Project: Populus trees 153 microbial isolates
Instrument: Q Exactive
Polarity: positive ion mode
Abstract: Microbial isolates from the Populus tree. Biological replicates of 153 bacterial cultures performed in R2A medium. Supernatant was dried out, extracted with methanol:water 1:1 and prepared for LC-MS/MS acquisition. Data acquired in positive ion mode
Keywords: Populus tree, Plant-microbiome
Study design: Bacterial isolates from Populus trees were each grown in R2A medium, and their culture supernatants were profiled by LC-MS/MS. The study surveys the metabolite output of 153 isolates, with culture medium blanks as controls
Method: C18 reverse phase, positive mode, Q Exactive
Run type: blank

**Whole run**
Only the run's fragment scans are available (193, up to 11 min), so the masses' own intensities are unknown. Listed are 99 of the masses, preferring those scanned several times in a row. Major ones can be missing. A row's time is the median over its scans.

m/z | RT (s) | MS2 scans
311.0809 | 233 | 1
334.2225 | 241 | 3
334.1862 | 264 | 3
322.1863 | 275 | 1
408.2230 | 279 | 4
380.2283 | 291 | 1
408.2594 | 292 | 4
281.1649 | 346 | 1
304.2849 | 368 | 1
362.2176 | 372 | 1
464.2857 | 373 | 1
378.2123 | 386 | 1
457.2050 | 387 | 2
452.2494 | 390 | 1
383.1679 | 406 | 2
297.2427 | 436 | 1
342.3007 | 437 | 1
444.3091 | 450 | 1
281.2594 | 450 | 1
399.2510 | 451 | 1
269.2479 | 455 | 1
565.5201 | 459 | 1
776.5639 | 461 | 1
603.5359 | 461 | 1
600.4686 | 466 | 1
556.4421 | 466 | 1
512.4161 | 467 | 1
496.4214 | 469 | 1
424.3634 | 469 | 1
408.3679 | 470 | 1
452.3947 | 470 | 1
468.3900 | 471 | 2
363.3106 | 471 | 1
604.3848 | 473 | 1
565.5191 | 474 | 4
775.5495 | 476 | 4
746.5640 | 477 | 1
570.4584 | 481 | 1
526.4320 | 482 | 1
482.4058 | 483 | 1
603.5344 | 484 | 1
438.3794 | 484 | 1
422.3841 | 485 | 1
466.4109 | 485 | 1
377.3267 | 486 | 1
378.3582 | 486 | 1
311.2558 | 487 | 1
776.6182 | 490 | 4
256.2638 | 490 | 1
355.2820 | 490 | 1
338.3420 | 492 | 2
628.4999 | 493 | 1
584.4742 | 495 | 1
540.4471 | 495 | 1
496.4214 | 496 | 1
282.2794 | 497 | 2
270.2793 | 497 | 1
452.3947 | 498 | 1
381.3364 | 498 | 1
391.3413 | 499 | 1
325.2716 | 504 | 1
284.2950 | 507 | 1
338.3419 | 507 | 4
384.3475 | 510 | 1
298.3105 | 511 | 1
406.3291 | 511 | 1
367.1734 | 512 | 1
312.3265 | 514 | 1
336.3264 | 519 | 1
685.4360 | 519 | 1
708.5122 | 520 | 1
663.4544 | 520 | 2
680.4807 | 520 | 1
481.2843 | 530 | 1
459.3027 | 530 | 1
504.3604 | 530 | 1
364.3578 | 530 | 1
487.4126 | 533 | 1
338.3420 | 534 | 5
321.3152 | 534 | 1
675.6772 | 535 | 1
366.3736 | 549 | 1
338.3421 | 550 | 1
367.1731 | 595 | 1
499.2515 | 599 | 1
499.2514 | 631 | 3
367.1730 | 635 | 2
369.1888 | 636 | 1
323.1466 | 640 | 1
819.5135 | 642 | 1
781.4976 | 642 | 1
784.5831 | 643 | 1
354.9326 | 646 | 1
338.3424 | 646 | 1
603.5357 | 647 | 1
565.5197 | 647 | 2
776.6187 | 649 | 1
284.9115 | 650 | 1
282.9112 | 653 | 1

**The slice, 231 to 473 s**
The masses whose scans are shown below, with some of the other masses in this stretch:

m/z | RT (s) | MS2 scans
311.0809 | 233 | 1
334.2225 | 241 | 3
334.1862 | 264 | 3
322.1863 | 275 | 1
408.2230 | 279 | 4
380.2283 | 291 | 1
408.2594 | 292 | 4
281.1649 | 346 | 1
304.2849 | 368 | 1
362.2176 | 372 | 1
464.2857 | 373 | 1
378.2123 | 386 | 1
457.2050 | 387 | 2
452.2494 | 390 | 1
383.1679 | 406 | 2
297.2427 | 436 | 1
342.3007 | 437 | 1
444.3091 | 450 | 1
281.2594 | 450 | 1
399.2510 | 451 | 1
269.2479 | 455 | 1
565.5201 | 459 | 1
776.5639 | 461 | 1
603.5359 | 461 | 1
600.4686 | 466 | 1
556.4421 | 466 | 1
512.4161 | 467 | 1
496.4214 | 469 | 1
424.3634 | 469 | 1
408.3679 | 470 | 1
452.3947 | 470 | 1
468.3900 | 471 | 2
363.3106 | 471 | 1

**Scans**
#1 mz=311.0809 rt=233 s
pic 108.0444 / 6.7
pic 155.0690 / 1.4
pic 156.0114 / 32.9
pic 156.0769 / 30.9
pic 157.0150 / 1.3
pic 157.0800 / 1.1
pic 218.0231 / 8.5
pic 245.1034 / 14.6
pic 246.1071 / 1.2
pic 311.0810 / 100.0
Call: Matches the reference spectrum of Sulfadimethoxine. Formula C12H14N4O4S, ion [M+H]+, structure COc1cc(NS(=O)(=O)c2ccc(N)cc2)nc(OC)n1. A positional isomer or stereoisomer could give the same spectrum. Belongs to Benzenoids > Benzene and substituted derivatives.
Peaks:
- m/z 108.0444 C6H6NO+
- m/z 156.0114 C6H6NO2S+ (*S(=O)(=O)c1ccc(N)cc1)
- m/z 156.0769 C6H10N3O2+ (*Nc1cc(OC)nc(OC)n1)
- m/z 218.0231 C6H8N3O4S+ (*S(=O)(=O)Nc1cc(OC)nc(OC)n1)
- m/z 245.1034 C12H13N4O2+ loss of H2O2S
- m/z 311.0810 C12H15N4O4S+ (precursor)

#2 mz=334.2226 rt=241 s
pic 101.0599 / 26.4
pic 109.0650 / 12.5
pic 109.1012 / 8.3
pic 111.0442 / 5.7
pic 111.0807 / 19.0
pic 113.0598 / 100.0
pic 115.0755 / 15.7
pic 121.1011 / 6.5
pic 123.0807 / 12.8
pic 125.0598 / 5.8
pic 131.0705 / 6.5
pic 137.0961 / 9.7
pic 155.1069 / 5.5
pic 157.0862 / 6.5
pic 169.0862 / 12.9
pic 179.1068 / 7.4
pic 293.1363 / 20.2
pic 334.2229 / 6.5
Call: C16H32NO6+; most likely C16H28O6 as [M+NH4]+. No structure assigned. Confidence 0.86.
Peaks:
- m/z 101.0599 C5H9O2+
- m/z 109.0650 C7H9O+
- m/z 109.1012 C8H13+
- m/z 111.0442 C6H7O2+
- m/z 111.0807 C7H11O+
- m/z 113.0598 C6H9O2+
- m/z 115.0755 C6H11O2+
- m/z 125.0598 C7H9O2+
- m/z 131.0705 C6H11O3+
- m/z 137.0961 C9H13O+
- m/z 155.1069 C9H15O2+
- m/z 157.0862 C8H13O3+
- m/z 169.0862 C9H13O3+
- m/z 179.1068 C11H15O2+
- m/z 334.2229 C16H32NO6+ (precursor)

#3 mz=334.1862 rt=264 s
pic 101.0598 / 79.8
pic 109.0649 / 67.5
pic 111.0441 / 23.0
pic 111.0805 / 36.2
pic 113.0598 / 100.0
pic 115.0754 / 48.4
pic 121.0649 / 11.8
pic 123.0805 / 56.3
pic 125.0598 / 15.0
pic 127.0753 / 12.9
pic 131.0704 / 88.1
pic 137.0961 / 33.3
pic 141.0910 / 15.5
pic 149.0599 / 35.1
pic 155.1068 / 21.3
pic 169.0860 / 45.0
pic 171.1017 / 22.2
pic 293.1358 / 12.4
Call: C15H28NO7+; most likely C15H24O7 as [M+NH4]+. No structure assigned. Confidence 0.87.
Peaks:
- m/z 101.0598 C5H9O2+
- m/z 109.0649 C7H9O+
- m/z 111.0441 C6H7O2+
- m/z 111.0805 C7H11O+
- m/z 113.0598 C6H9O2+
- m/z 115.0754 C6H11O2+
- m/z 121.0649 C8H9O+
- m/z 125.0598 C7H9O2+
- m/z 127.0753 C7H11O2+
- m/z 131.0704 C6H11O3+
- m/z 137.0961 C9H13O+
- m/z 141.0910 C8H13O2+
- m/z 149.0599 C9H9O2+
- m/z 155.1068 C9H15O2+
- m/z 169.0860 C9H13O3+
- m/z 171.1017 C9H15O3+

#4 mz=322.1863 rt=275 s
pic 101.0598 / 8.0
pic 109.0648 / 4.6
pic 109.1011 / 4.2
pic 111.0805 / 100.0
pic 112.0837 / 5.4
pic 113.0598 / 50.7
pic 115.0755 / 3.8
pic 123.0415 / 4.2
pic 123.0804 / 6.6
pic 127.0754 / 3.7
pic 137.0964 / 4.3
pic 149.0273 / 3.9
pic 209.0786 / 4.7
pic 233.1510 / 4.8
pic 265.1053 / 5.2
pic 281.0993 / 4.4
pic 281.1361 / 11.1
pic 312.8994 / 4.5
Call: C14H28NO7+; most likely C14H24O7 as [M+NH4]+. No structure assigned. Confidence 0.89.
Peaks:
- m/z 101.0598 C5H9O2+
- m/z 109.0648 C7H9O+
- m/z 109.1011 C8H13+
- m/z 111.0805 C7H11O+
- m/z 113.0598 C6H9O2+
- m/z 137.0964 C9H13O+

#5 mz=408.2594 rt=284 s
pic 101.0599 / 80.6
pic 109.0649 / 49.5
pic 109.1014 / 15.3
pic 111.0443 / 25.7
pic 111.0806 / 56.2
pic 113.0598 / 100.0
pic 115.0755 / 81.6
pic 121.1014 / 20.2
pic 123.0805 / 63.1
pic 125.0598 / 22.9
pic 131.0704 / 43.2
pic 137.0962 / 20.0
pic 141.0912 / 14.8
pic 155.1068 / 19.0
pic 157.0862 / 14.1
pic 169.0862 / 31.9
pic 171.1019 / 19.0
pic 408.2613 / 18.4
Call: C19H38NO8+; most likely C19H34O8 as [M+NH4]+. No structure assigned. Confidence 0.77.
Peaks:
- m/z 101.0599 C5H9O2+
- m/z 109.0649 C7H9O+
- m/z 109.1014 C8H13+
- m/z 111.0443 C6H7O2+
- m/z 111.0806 C7H11O+
- m/z 113.0598 C6H9O2+
- m/z 115.0755 C6H11O2+
- m/z 125.0598 C7H9O2+
- m/z 131.0704 C6H11O3+
- m/z 137.0962 C9H13O+
- m/z 141.0912 C8H13O2+
- m/z 155.1068 C9H15O2+
- m/z 157.0862 C8H13O3+
- m/z 169.0862 C9H13O3+
- m/z 171.1019 C9H15O3+
- m/z 408.2613 C19H38NO8+ (precursor)

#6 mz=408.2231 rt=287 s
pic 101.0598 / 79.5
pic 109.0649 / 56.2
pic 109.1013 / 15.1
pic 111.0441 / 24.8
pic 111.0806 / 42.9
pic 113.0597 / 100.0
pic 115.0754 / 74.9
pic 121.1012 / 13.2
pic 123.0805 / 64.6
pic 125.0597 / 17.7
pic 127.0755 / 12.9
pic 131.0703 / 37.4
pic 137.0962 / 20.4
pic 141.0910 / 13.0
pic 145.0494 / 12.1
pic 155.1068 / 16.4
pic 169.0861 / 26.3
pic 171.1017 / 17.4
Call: C18H34NO9+; most likely C18H30O9 as [M+NH4]+. No structure assigned. Confidence 0.76.
Peaks:
- m/z 101.0598 C5H9O2+
- m/z 109.0649 C7H9O+
- m/z 109.1013 C8H13+
- m/z 111.0441 C6H7O2+
- m/z 111.0806 C7H11O+
- m/z 113.0597 C6H9O2+
- m/z 115.0754 C6H11O2+
- m/z 125.0597 C7H9O2+
- m/z 127.0755 C7H11O2+
- m/z 131.0703 C6H11O3+
- m/z 137.0962 C9H13O+
- m/z 141.0910 C8H13O2+
- m/z 145.0494 C6H9O4+
- m/z 155.1068 C9H15O2+
- m/z 169.0861 C9H13O3+
- m/z 171.1017 C9H15O3+

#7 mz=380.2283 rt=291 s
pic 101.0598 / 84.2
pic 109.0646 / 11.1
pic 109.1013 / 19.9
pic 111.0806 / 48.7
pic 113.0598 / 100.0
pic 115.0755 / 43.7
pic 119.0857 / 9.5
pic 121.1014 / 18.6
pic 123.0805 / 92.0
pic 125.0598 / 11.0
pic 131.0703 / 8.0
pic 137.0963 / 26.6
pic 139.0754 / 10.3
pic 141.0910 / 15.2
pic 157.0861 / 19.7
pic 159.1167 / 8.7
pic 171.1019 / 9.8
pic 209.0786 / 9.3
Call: C17H34NO8+; most likely C17H30O8 as [M+NH4]+. No structure assigned. Confidence 0.84.
Peaks:
- m/z 101.0598 C5H9O2+
- m/z 109.0646 C7H9O+
- m/z 109.1013 C8H13+
- m/z 111.0806 C7H11O+
- m/z 113.0598 C6H9O2+
- m/z 115.0755 C6H11O2+
- m/z 119.0857 C9H11+
- m/z 125.0598 C7H9O2+
- m/z 131.0703 C6H11O3+
- m/z 137.0963 C9H13O+
- m/z 139.0754 C8H11O2+
- m/z 141.0910 C8H13O2+
- m/z 157.0861 C8H13O3+
- m/z 159.1167 C12H15+
- m/z 171.1019 C9H15O3+

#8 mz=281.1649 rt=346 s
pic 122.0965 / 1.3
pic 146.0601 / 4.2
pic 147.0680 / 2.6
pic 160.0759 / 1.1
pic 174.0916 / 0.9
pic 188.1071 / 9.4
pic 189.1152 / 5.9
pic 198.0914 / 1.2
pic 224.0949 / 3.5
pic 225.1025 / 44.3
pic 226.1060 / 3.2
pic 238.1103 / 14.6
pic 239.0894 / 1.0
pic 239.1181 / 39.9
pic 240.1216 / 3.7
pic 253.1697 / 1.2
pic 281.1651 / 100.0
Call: Ion formula probably C18H21N2O+. Confidence 0.73.
Peaks:
- m/z 146.0601 C9H8NO+
- m/z 188.1071 C12H14NO+ loss of C6H7N
- m/z 189.1152 C12H15NO+•
- m/z 225.1025 C14H13N2O+ loss of C4H8
- m/z 238.1103 C15H14N2O+•
- m/z 239.1181 C15H15N2O+ loss of C3H6
- m/z 281.1651 C18H21N2O+ (precursor)

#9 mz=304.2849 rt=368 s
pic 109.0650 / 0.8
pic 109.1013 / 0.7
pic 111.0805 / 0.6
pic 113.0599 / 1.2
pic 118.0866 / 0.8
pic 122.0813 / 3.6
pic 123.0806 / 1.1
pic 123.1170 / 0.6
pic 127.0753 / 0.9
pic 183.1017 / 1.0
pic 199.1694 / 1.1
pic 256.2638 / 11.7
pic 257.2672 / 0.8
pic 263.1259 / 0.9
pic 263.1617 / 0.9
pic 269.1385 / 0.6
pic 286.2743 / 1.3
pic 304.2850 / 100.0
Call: [M+H]+ of C17H37NO3; a weak lead is N,N-bis(2-hydroxyethyl)tridecan-1-amine oxide, CCCCCCCCCCCCC[N+]([O-])(CCO)CCO or something close to it. Confidence 0.65. Likely class: Organonitrogen compounds.
Peaks:
- m/z 109.0650 C7H9O+
- m/z 109.1013 C8H13+
- m/z 111.0805 C7H11O+
- m/z 113.0599 C6H9O2+
- m/z 118.0866 C5H12NO2+
- m/z 122.0813 C4H12NO3+
- m/z 123.1170 C9H15+
- m/z 127.0753 C7H11O2+
- m/z 256.2638 C16H34NO+ loss of CH4O2
- m/z 286.2743 C17H36NO2+ loss of H2O
- m/z 304.2850 C17H38NO3+ (precursor)

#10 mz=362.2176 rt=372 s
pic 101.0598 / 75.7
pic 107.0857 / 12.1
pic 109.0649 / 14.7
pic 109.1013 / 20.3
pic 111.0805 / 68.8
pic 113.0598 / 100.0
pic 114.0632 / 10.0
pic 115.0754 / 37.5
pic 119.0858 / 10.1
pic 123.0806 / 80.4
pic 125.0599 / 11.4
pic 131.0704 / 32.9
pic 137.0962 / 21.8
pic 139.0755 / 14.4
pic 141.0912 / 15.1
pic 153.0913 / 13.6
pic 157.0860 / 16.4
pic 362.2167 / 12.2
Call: C17H32NO7+; most likely C17H28O7 as [M+NH4]+. No structure assigned. Confidence 0.75.
Peaks:
- m/z 101.0598 C5H9O2+
- m/z 107.0857 C8H11+
- m/z 109.0649 C7H9O+
- m/z 109.1013 C8H13+
- m/z 111.0805 C7H11O+
- m/z 113.0598 C6H9O2+
- m/z 115.0754 C6H11O2+
- m/z 119.0858 C9H11+
- m/z 125.0599 C7H9O2+
- m/z 131.0704 C6H11O3+
- m/z 137.0962 C9H13O+
- m/z 139.0755 C8H11O2+
- m/z 141.0912 C8H13O2+
- m/z 153.0913 C9H13O2+
- m/z 157.0860 C8H13O3+
- m/z 362.2167 C17H32NO7+ (precursor)

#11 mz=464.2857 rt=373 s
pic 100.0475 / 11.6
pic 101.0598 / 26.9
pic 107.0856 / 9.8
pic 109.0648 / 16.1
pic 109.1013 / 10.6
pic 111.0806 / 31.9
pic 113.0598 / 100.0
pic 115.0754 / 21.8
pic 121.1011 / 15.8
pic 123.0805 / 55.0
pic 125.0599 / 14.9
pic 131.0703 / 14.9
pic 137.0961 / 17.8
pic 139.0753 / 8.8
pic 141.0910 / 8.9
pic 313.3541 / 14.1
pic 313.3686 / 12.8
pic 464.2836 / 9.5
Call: C22H42NO9+; most likely C22H38O9 as [M+NH4]+. No structure assigned. Confidence 0.87.
Peaks:
- m/z 101.0598 C5H9O2+
- m/z 107.0856 C8H11+
- m/z 109.0648 C7H9O+
- m/z 109.1013 C8H13+
- m/z 111.0806 C7H11O+
- m/z 113.0598 C6H9O2+
- m/z 115.0754 C6H11O2+
- m/z 125.0599 C7H9O2+
- m/z 131.0703 C6H11O3+
- m/z 137.0961 C9H13O+
- m/z 139.0753 C8H11O2+
- m/z 141.0910 C8H13O2+
- m/z 464.2836 C22H42NO9+ (precursor)

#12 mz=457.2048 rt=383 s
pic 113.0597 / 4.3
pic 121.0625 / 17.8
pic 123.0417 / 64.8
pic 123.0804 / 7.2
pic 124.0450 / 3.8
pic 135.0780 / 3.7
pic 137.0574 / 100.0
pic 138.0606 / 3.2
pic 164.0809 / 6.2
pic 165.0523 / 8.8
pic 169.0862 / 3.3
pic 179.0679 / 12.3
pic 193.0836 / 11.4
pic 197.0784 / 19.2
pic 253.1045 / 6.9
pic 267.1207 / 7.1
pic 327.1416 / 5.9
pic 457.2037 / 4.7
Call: C20H34NaO10+; most likely C20H34O10 as [M+Na]+. No structure assigned. Confidence 0.82.
Peaks:
- m/z 113.0597 C6H9O2+
- m/z 121.0625 C6H10NaO+
- m/z 137.0574 C6H10NaO2+
- m/z 165.0523 C7H10NaO3+
- m/z 179.0679 C8H12NaO3+
- m/z 193.0836 C9H14NaO3+
- m/z 197.0784 C8H14NaO4+
- m/z 253.1045 C11H18NaO5+
- m/z 267.1207 C12H20NaO5+
- m/z 327.1416 C14H24NaO7+
- m/z 457.2037 C20H34NaO10+ (precursor)

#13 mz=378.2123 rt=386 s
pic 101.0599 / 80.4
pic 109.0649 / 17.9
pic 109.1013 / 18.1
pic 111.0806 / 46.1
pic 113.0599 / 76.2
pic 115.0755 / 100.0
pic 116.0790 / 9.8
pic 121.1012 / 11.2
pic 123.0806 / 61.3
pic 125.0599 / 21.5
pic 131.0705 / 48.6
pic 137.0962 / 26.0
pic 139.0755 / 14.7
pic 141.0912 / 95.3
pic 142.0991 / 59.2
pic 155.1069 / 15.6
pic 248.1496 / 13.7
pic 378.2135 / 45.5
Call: Ion formula probably C17H32NO8+. Confidence 0.58.
Peaks:
- m/z 101.0599 C5H9O2+
- m/z 109.0649 C7H9O+
- m/z 109.1013 C8H13+
- m/z 111.0806 C7H11O+
- m/z 113.0599 C6H9O2+
- m/z 115.0755 C6H11O2+
- m/z 125.0599 C7H9O2+
- m/z 131.0705 C6H11O3+
- m/z 137.0962 C9H13O+
- m/z 139.0755 C8H11O2+
- m/z 141.0912 C8H13O2+
- m/z 155.1069 C9H15O2+
- m/z 248.1496 C11H22NO5+
- m/z 378.2135 C17H32NO8+ (precursor)

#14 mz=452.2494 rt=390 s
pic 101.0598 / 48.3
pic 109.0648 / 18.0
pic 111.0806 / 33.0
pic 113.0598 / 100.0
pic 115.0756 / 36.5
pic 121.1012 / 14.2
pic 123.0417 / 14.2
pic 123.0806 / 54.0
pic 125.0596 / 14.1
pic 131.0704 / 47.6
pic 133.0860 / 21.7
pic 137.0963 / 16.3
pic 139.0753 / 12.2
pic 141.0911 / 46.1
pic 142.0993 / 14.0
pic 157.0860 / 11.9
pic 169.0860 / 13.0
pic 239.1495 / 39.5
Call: Comes out with scan 12, and together they fit one molecule, C20H34O10, as [M+Na]+ there and [M+NH4]+ here. That would make the ion C20H38NO10+.
Peaks:
- m/z 101.0598 C5H9O2+
- m/z 109.0648 C7H9O+
- m/z 111.0806 C7H11O+
- m/z 113.0598 C6H9O2+
- m/z 115.0756 C6H11O2+
- m/z 125.0596 C7H9O2+
- m/z 131.0704 C6H11O3+
- m/z 133.0860 C6H13O3+
- m/z 137.0963 C9H13O+
- m/z 139.0753 C8H11O2+
- m/z 141.0911 C8H13O2+
- m/z 157.0860 C8H13O3+
- m/z 169.0860 C9H13O3+
- m/z 239.1495 C10H23O6+

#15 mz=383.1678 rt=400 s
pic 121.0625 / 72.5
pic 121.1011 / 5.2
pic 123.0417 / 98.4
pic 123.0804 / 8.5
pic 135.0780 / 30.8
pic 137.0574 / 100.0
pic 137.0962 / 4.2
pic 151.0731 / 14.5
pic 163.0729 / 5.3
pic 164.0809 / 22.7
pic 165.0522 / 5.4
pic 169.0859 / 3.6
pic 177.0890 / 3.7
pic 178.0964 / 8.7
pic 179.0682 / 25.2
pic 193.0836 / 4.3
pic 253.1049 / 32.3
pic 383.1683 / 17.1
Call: C17H28NaO8+; most likely C17H28O8 as [M+Na]+. No structure assigned. Confidence 0.77.
Peaks:
- m/z 121.0625 C6H10NaO+
- m/z 135.0780 C7H12NaO+
- m/z 137.0574 C6H10NaO2+
- m/z 137.0962 C9H13O+
- m/z 151.0731 C7H12NaO2+
- m/z 163.0729 C8H12NaO2+
- m/z 165.0522 C7H10NaO3+
- m/z 179.0682 C8H12NaO3+
- m/z 193.0836 C9H14NaO3+
- m/z 253.1049 C11H18NaO5+
- m/z 383.1683 C17H28NaO8+ (precursor)

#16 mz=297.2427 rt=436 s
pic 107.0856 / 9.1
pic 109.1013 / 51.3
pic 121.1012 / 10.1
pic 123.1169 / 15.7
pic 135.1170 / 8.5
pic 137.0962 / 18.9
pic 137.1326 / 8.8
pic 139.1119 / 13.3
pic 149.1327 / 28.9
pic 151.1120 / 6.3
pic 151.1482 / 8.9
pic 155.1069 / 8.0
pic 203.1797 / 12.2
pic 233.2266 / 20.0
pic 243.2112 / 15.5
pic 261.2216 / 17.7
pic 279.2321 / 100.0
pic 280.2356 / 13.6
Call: Ion formula C18H33O3+; adduct and structure open. Confidence 1.00.
Peaks:
- m/z 107.0856 C8H11+
- m/z 109.1013 C8H13+
- m/z 123.1169 C9H15+
- m/z 135.1170 C10H15+
- m/z 137.0962 C9H13O+
- m/z 137.1326 C10H17+
- m/z 139.1119 C9H15O+
- m/z 149.1327 C11H17+
- m/z 151.1120 C10H15O+
- m/z 151.1482 C11H19+
- m/z 155.1069 C9H15O2+
- m/z 203.1797 C15H23+
- m/z 233.2266 C17H29+ loss of CH2O2 + H2O
- m/z 243.2112 C18H27+ loss of 3 H2O
- m/z 261.2216 C18H29O+ loss of 2 H2O
- m/z 279.2321 C18H31O2+ loss of H2O

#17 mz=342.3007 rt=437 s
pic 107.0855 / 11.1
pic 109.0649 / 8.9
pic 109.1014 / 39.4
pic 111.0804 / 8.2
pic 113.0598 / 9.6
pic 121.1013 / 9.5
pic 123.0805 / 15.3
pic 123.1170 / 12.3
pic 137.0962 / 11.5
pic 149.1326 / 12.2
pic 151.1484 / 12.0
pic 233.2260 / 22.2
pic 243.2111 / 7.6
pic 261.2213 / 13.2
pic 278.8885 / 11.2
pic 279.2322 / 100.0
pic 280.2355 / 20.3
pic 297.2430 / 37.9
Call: C20H40NO3+; most likely C20H36O3 as [M+NH4]+. No structure assigned. Confidence 0.84.
Peaks:
- m/z 107.0855 C8H11+
- m/z 109.0649 C7H9O+
- m/z 109.1014 C8H13+
- m/z 111.0804 C7H11O+
- m/z 113.0598 C6H9O2+
- m/z 123.1170 C9H15+
- m/z 137.0962 C9H13O+
- m/z 149.1326 C11H17+
- m/z 151.1484 C11H19+
- m/z 233.2260 C17H29+
- m/z 243.2111 C18H27+
- m/z 261.2213 C18H29O+
- m/z 279.2322 C18H31O2+
- m/z 297.2430 C18H33O3+ loss of C2H7N

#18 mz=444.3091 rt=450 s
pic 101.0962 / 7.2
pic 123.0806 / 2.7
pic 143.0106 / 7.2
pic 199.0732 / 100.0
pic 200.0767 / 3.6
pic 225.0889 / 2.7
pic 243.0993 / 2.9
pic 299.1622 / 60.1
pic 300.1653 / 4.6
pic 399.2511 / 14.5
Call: C20H47NO7P+; most likely C20H43O7P as [M+NH4]+. No structure assigned. Confidence 0.83.
Structure candidates for C20H43O7P [M+NH4]+, most likely first:
- CCCCCCOCCOP(=O)(OCCOCCCC)OCCOCCCC (in silico), p=0.10
- none of these, p=0.90
Peaks:
- m/z 101.0962 C6H13O+
- m/z 143.0106 C2H8O5P+
- m/z 199.0732 C6H16O5P+
- m/z 299.1622 C12H28O6P+
- m/z 399.2511 C18H40O7P+ loss of C2H7N

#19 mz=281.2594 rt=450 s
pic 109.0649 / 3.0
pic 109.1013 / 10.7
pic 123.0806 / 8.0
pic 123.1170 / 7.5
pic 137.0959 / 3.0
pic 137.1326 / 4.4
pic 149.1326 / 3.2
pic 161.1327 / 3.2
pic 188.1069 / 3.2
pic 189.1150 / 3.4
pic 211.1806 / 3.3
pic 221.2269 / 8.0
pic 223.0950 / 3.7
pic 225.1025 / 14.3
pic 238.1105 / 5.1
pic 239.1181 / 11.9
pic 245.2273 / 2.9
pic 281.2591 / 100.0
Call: Small ions: 149.1326 C11H17+, 137.1326 C10H17+, 137.0959 C9H13O+, 123.1170 C9H15+, 109.1013 C8H13+, 109.0649 C7H9O+. No confident formula. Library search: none.

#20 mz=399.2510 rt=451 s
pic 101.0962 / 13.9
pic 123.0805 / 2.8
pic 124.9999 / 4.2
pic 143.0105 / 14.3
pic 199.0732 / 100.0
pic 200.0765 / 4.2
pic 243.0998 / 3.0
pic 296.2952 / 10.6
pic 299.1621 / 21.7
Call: Level 3: C18H39O7P | [M+H]+ | Tri(butoxyethyl)phosphate or isomer | C(CC)COCCOP(=O)(OCCOCCCC)OCCOCCCC. Belongs to Organic acids and derivatives / Organic phosphoric acids and derivatives.
Peaks:
- m/z 124.9999 C2H6O4P+
- m/z 143.0105 C2H8O5P+
- m/z 199.0732 C6H16O5P+
- m/z 243.0998 C8H20O6P+
- m/z 299.1621 C12H28O6P+

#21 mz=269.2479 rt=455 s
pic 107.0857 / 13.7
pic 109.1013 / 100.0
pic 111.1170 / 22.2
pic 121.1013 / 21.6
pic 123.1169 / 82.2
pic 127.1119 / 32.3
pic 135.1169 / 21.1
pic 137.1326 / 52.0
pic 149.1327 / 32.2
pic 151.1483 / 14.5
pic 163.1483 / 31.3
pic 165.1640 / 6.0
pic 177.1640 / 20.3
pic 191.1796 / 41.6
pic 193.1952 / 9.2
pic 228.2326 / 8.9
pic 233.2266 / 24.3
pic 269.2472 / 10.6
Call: C17H33O2+; most likely C17H32O2 as [M+H]+. No structure assigned. Confidence 0.83.
Peaks:
- m/z 107.0857 C8H11+
- m/z 109.1013 C8H13+
- m/z 111.1170 C8H15+
- m/z 123.1169 C9H15+
- m/z 127.1119 C8H15O+
- m/z 135.1169 C10H15+
- m/z 137.1326 C10H17+
- m/z 151.1483 C11H19+
- m/z 165.1640 C12H21+
- m/z 191.1796 C14H23+
- m/z 193.1952 C14H25+ loss of C3H8O2
- m/z 233.2266 C17H29+ loss of 2 H2O
- m/z 269.2472 C17H33O2+ (precursor)

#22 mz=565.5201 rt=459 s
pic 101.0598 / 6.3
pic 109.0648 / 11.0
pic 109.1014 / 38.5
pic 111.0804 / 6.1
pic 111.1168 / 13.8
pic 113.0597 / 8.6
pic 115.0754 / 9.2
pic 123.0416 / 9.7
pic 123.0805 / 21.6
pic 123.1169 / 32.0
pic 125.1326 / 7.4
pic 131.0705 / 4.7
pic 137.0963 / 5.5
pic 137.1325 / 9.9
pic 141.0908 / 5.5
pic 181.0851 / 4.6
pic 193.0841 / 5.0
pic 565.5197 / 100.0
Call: Ion formula probably C36H69O4+. This scan alone may not settle the call. Confidence 0.76.
Peaks:
- m/z 101.0598 C5H9O2+
- m/z 109.0648 C7H9O+
- m/z 109.1014 C8H13+
- m/z 111.0804 C7H11O+
- m/z 111.1168 C8H15+
- m/z 113.0597 C6H9O2+
- m/z 115.0754 C6H11O2+
- m/z 123.1169 C9H15+
- m/z 125.1326 C9H17+
- m/z 131.0705 C6H11O3+
- m/z 137.0963 C9H13O+
- m/z 137.1325 C10H17+
- m/z 141.0908 C8H13O2+
- m/z 181.0851 C10H13O3+
- m/z 565.5197 C36H69O4+ (precursor)

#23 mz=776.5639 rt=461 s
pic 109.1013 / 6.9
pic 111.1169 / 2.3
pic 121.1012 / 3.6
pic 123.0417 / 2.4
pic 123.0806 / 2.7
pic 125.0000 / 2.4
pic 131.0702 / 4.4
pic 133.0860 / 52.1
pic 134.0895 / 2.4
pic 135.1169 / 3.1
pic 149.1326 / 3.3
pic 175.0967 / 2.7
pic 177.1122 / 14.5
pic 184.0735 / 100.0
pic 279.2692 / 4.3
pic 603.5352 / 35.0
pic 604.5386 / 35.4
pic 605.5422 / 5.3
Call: Small ions: 133.0860 C6H13O3+, 109.1013 C8H13+. Possible markers: 133.0860 (polyethylene glycol unit). No confident formula. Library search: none.

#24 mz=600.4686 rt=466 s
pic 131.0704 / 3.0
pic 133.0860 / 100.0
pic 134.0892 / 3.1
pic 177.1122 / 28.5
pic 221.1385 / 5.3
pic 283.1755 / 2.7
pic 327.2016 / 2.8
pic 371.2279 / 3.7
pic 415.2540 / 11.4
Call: Likely Polidocanol, CCCCCCCCCCCCOCCOCCOCCOCCOCCOCCOCCOCCOCCO or a close isomer (C30H62O10, [M+NH4]+). Confidence 0.76. Likely class: Organooxygen compounds.
Peaks:
- m/z 133.0860 C6H13O3+
- m/z 177.1122 C8H17O4+
- m/z 221.1385 C10H21O5+
- m/z 415.2540 C18H39O10+

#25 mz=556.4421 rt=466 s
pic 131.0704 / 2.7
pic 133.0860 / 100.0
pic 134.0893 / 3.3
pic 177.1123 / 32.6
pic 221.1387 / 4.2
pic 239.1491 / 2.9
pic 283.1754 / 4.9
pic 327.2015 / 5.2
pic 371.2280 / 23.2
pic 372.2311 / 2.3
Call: [M+NH4]+ of C28H58O9; a weak lead is Octaethylene glycol monododecyl ether, CCCCCCCCCCCCOCCOCCOCCOCCOCCOCCOCCOCCO or something close to it. Confidence 0.68. Likely class: Organooxygen compounds.
Peaks:
- m/z 133.0860 C6H13O3+
- m/z 177.1123 C8H17O4+
- m/z 221.1387 C10H21O5+
- m/z 283.1754 C12H27O7+
- m/z 327.2015 C14H31O8+
- m/z 371.2280 C16H35O9+

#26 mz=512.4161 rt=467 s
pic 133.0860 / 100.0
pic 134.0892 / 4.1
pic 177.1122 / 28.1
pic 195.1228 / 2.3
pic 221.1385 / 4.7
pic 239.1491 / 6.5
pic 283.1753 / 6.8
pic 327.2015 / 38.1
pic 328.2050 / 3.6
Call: C26H58NO8+; most likely C26H54O8 as [M+NH4]+. No structure assigned. Confidence 0.96. Likely class: Organooxygen compounds.
Structure candidates for C26H54O8 [M+NH4]+, most likely first:
- Dodecylheptaglycol, CCCCCCCCCCCCOCCOCCOCCOCCOCCOCCOCCO, p=0.38
- CCCCCCCCCCC(C)OCCOCCOCCOCCOCCOCCOCCO (in silico), p=0.04
- CCCCCCCC(CCCC)OCCOCCOCCOCCOCCOCCOCCO, p=0.04
- none of these, p=0.54
Peaks:
- m/z 133.0860 C6H13O3+
- m/z 177.1122 C8H17O4+
- m/z 221.1385 C10H21O5+
- m/z 239.1491 C10H23O6+
- m/z 283.1753 C12H27O7+
- m/z 327.2015 C14H31O8+

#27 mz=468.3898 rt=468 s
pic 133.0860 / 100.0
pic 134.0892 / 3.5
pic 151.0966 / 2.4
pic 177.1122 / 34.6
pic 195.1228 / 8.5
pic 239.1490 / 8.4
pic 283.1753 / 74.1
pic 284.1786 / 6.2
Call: C24H54NO7+; most likely C24H50O7 as [M+NH4]+. No structure assigned. Confidence 0.96. Likely class: Organooxygen compounds.
Peaks:
- m/z 195.1228 C8H19O5+
- m/z 239.1490 C10H23O6+
- m/z 283.1753 C12H27O7+

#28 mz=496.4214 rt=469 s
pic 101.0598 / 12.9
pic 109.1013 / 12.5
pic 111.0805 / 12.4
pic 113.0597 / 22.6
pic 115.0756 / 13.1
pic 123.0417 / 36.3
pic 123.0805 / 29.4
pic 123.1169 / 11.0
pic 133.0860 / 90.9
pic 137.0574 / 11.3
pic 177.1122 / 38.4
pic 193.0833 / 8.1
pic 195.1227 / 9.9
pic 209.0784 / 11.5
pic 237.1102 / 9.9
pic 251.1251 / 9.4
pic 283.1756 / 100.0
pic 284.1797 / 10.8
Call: Ion formula probably C26H58NO7+. This scan alone may not settle the call. Confidence 0.72.
Structure candidates for C26H54O7 [M+NH4]+, most likely first:
- 3,6,9,12,15,18-Hexaoxadotriacontan-1-ol, CCCCCCCCCCCCCCOCCOCCOCCOCCOCCOCCO, p=0.24
- none of these, p=0.76
Peaks:
- m/z 101.0598 C5H9O2+
- m/z 109.1013 C8H13+
- m/z 111.0805 C7H11O+
- m/z 113.0597 C6H9O2+
- m/z 115.0756 C6H11O2+
- m/z 123.1169 C9H15+
- m/z 195.1227 C8H19O5+
- m/z 283.1756 C12H27O7+

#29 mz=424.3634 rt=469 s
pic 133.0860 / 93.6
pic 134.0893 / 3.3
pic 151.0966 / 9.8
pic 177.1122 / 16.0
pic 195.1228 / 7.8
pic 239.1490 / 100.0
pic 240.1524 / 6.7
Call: Likely Laureth-5, CCCCCCCCCCCCOCCOCCOCCOCCOCCO or a close isomer (C22H46O6, [M+NH4]+). Confidence 0.79. Likely class: Organooxygen compounds.
Structure candidates for C22H46O6 [M+NH4]+, most likely first:
- Laureth-5, CCCCCCCCCCCCOCCOCCOCCOCCOCCO, p=0.44
- CCCCCCCCCCC(C)OCCOCCOCCOCCOCCO, p=0.17
- CCCCCCCCCC(CC)OCCOCCOCCOCCOCCO, p=0.04
- CCCCCCCC(CCCC)OCCOCCOCCOCCOCCO, p=0.03
- none of these, p=0.32
Peaks:
- m/z 151.0966 C6H15O4+
- m/z 195.1228 C8H19O5+
- m/z 239.1490 C10H23O6+

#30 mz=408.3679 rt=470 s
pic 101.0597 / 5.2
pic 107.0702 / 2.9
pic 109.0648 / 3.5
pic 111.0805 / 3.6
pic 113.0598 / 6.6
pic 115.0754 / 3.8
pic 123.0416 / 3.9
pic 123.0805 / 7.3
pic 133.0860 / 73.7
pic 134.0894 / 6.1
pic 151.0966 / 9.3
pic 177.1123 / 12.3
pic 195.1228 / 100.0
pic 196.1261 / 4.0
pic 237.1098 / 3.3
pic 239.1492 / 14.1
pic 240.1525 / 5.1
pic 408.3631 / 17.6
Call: [M+NH4]+ of C22H46O5; a weak lead is 2-[2-[2-(2-tetradecoxyethoxy)ethoxy]ethoxy]ethanol, CCCCCCCCCCCCCCOCCOCCOCCOCCO or something close to it. Confidence 0.68.
Peaks:
- m/z 101.0597 C5H9O2+
- m/z 113.0598 C6H9O2+
- m/z 151.0966 C6H15O4+
- m/z 195.1228 C8H19O5+

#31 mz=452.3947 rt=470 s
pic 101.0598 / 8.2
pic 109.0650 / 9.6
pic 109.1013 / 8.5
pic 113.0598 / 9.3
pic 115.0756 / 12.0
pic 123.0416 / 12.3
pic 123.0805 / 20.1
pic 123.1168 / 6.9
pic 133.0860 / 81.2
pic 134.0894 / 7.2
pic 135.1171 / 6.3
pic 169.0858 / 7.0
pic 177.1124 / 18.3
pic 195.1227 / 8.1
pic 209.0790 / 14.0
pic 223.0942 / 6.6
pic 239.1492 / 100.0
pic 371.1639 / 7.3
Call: C24H54NO6+; most likely C24H50O6 as [M+NH4]+. No structure assigned. Confidence 0.72. Likely class: Organooxygen compounds.
Peaks:
- m/z 101.0598 C5H9O2+
- m/z 109.0650 C7H9O+
- m/z 109.1013 C8H13+
- m/z 113.0598 C6H9O2+
- m/z 115.0756 C6H11O2+
- m/z 123.1168 C9H15+
- m/z 135.1171 C10H15+
- m/z 169.0858 C9H13O3+
- m/z 195.1227 C8H19O5+
- m/z 239.1492 C10H23O6+

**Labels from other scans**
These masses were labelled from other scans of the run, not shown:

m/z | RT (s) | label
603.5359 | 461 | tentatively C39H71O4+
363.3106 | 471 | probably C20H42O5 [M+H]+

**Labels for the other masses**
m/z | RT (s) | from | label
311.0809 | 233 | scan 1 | putatively Sulfadimethoxine, C12H14N4O4S [M+H]+, often an added standard
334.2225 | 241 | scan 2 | probably C16H28O6 [M+NH4]+
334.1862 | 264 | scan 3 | probably C15H24O7 [M+NH4]+
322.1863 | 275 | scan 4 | probably C14H24O7 [M+NH4]+
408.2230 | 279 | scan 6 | probably C18H30O9 [M+NH4]+
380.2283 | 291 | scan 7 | probably C17H30O8 [M+NH4]+
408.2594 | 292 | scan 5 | probably C19H34O8 [M+NH4]+
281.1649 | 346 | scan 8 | tentatively C18H21N2O+
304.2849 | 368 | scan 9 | tentatively N,N-bis(2-hydroxyethyl)tridecan-1-amine oxide or an isomer, C17H37NO3 [M+H]+, usually a lab contaminant
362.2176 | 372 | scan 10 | probably C17H28O7 [M+NH4]+
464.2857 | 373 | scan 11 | probably C22H38O9 [M+NH4]+
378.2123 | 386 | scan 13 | tentatively C17H32NO8+
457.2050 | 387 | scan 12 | probably C20H34O10 [M+Na]+
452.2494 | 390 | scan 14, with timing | probably [M+NH4]+ of the molecule that gives 457.2050 (C20H34O10)
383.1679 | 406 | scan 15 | probably C17H28O8 [M+Na]+
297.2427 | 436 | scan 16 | C18H33O3+
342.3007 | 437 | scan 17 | probably C20H36O3 [M+NH4]+
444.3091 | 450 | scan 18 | probably C20H43O7P [M+NH4]+
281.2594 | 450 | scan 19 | unknown
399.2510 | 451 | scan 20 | tentatively Tri(butoxyethyl)phosphate or an isomer, C18H39O7P [M+H]+, usually a lab contaminant
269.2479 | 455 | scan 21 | probably C17H32O2 [M+H]+
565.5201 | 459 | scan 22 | tentatively C36H69O4+
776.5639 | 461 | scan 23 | unknown
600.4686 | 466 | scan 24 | likely Polidocanol or an isomer, C30H62O10 [M+NH4]+, usually a lab contaminant
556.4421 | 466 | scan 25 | tentatively Octaethylene glycol monododecyl ether or an isomer, C28H58O9 [M+NH4]+, usually a lab contaminant
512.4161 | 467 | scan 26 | probably C26H54O8 [M+NH4]+, in a PEG-type series, so probably a contaminant
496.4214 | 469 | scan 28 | tentatively C26H58NO7+
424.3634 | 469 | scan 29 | likely Laureth-5 or an isomer, C22H46O6 [M+NH4]+, usually a lab contaminant
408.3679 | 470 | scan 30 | tentatively 2-[2-[2-(2-tetradecoxyethoxy)ethoxy]ethoxy]ethanol or an isomer, C22H46O5 [M+NH4]+, usually a lab contaminant
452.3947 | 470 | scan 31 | probably C24H50O6 [M+NH4]+
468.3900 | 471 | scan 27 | probably C24H50O7 [M+NH4]+, in a PEG-type series, so probably a contaminant

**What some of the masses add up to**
- At 387 s, 2 masses probably come from one molecule, C20H34O10: 457.2050 [M+Na]+ and 452.2494 [M+NH4]+.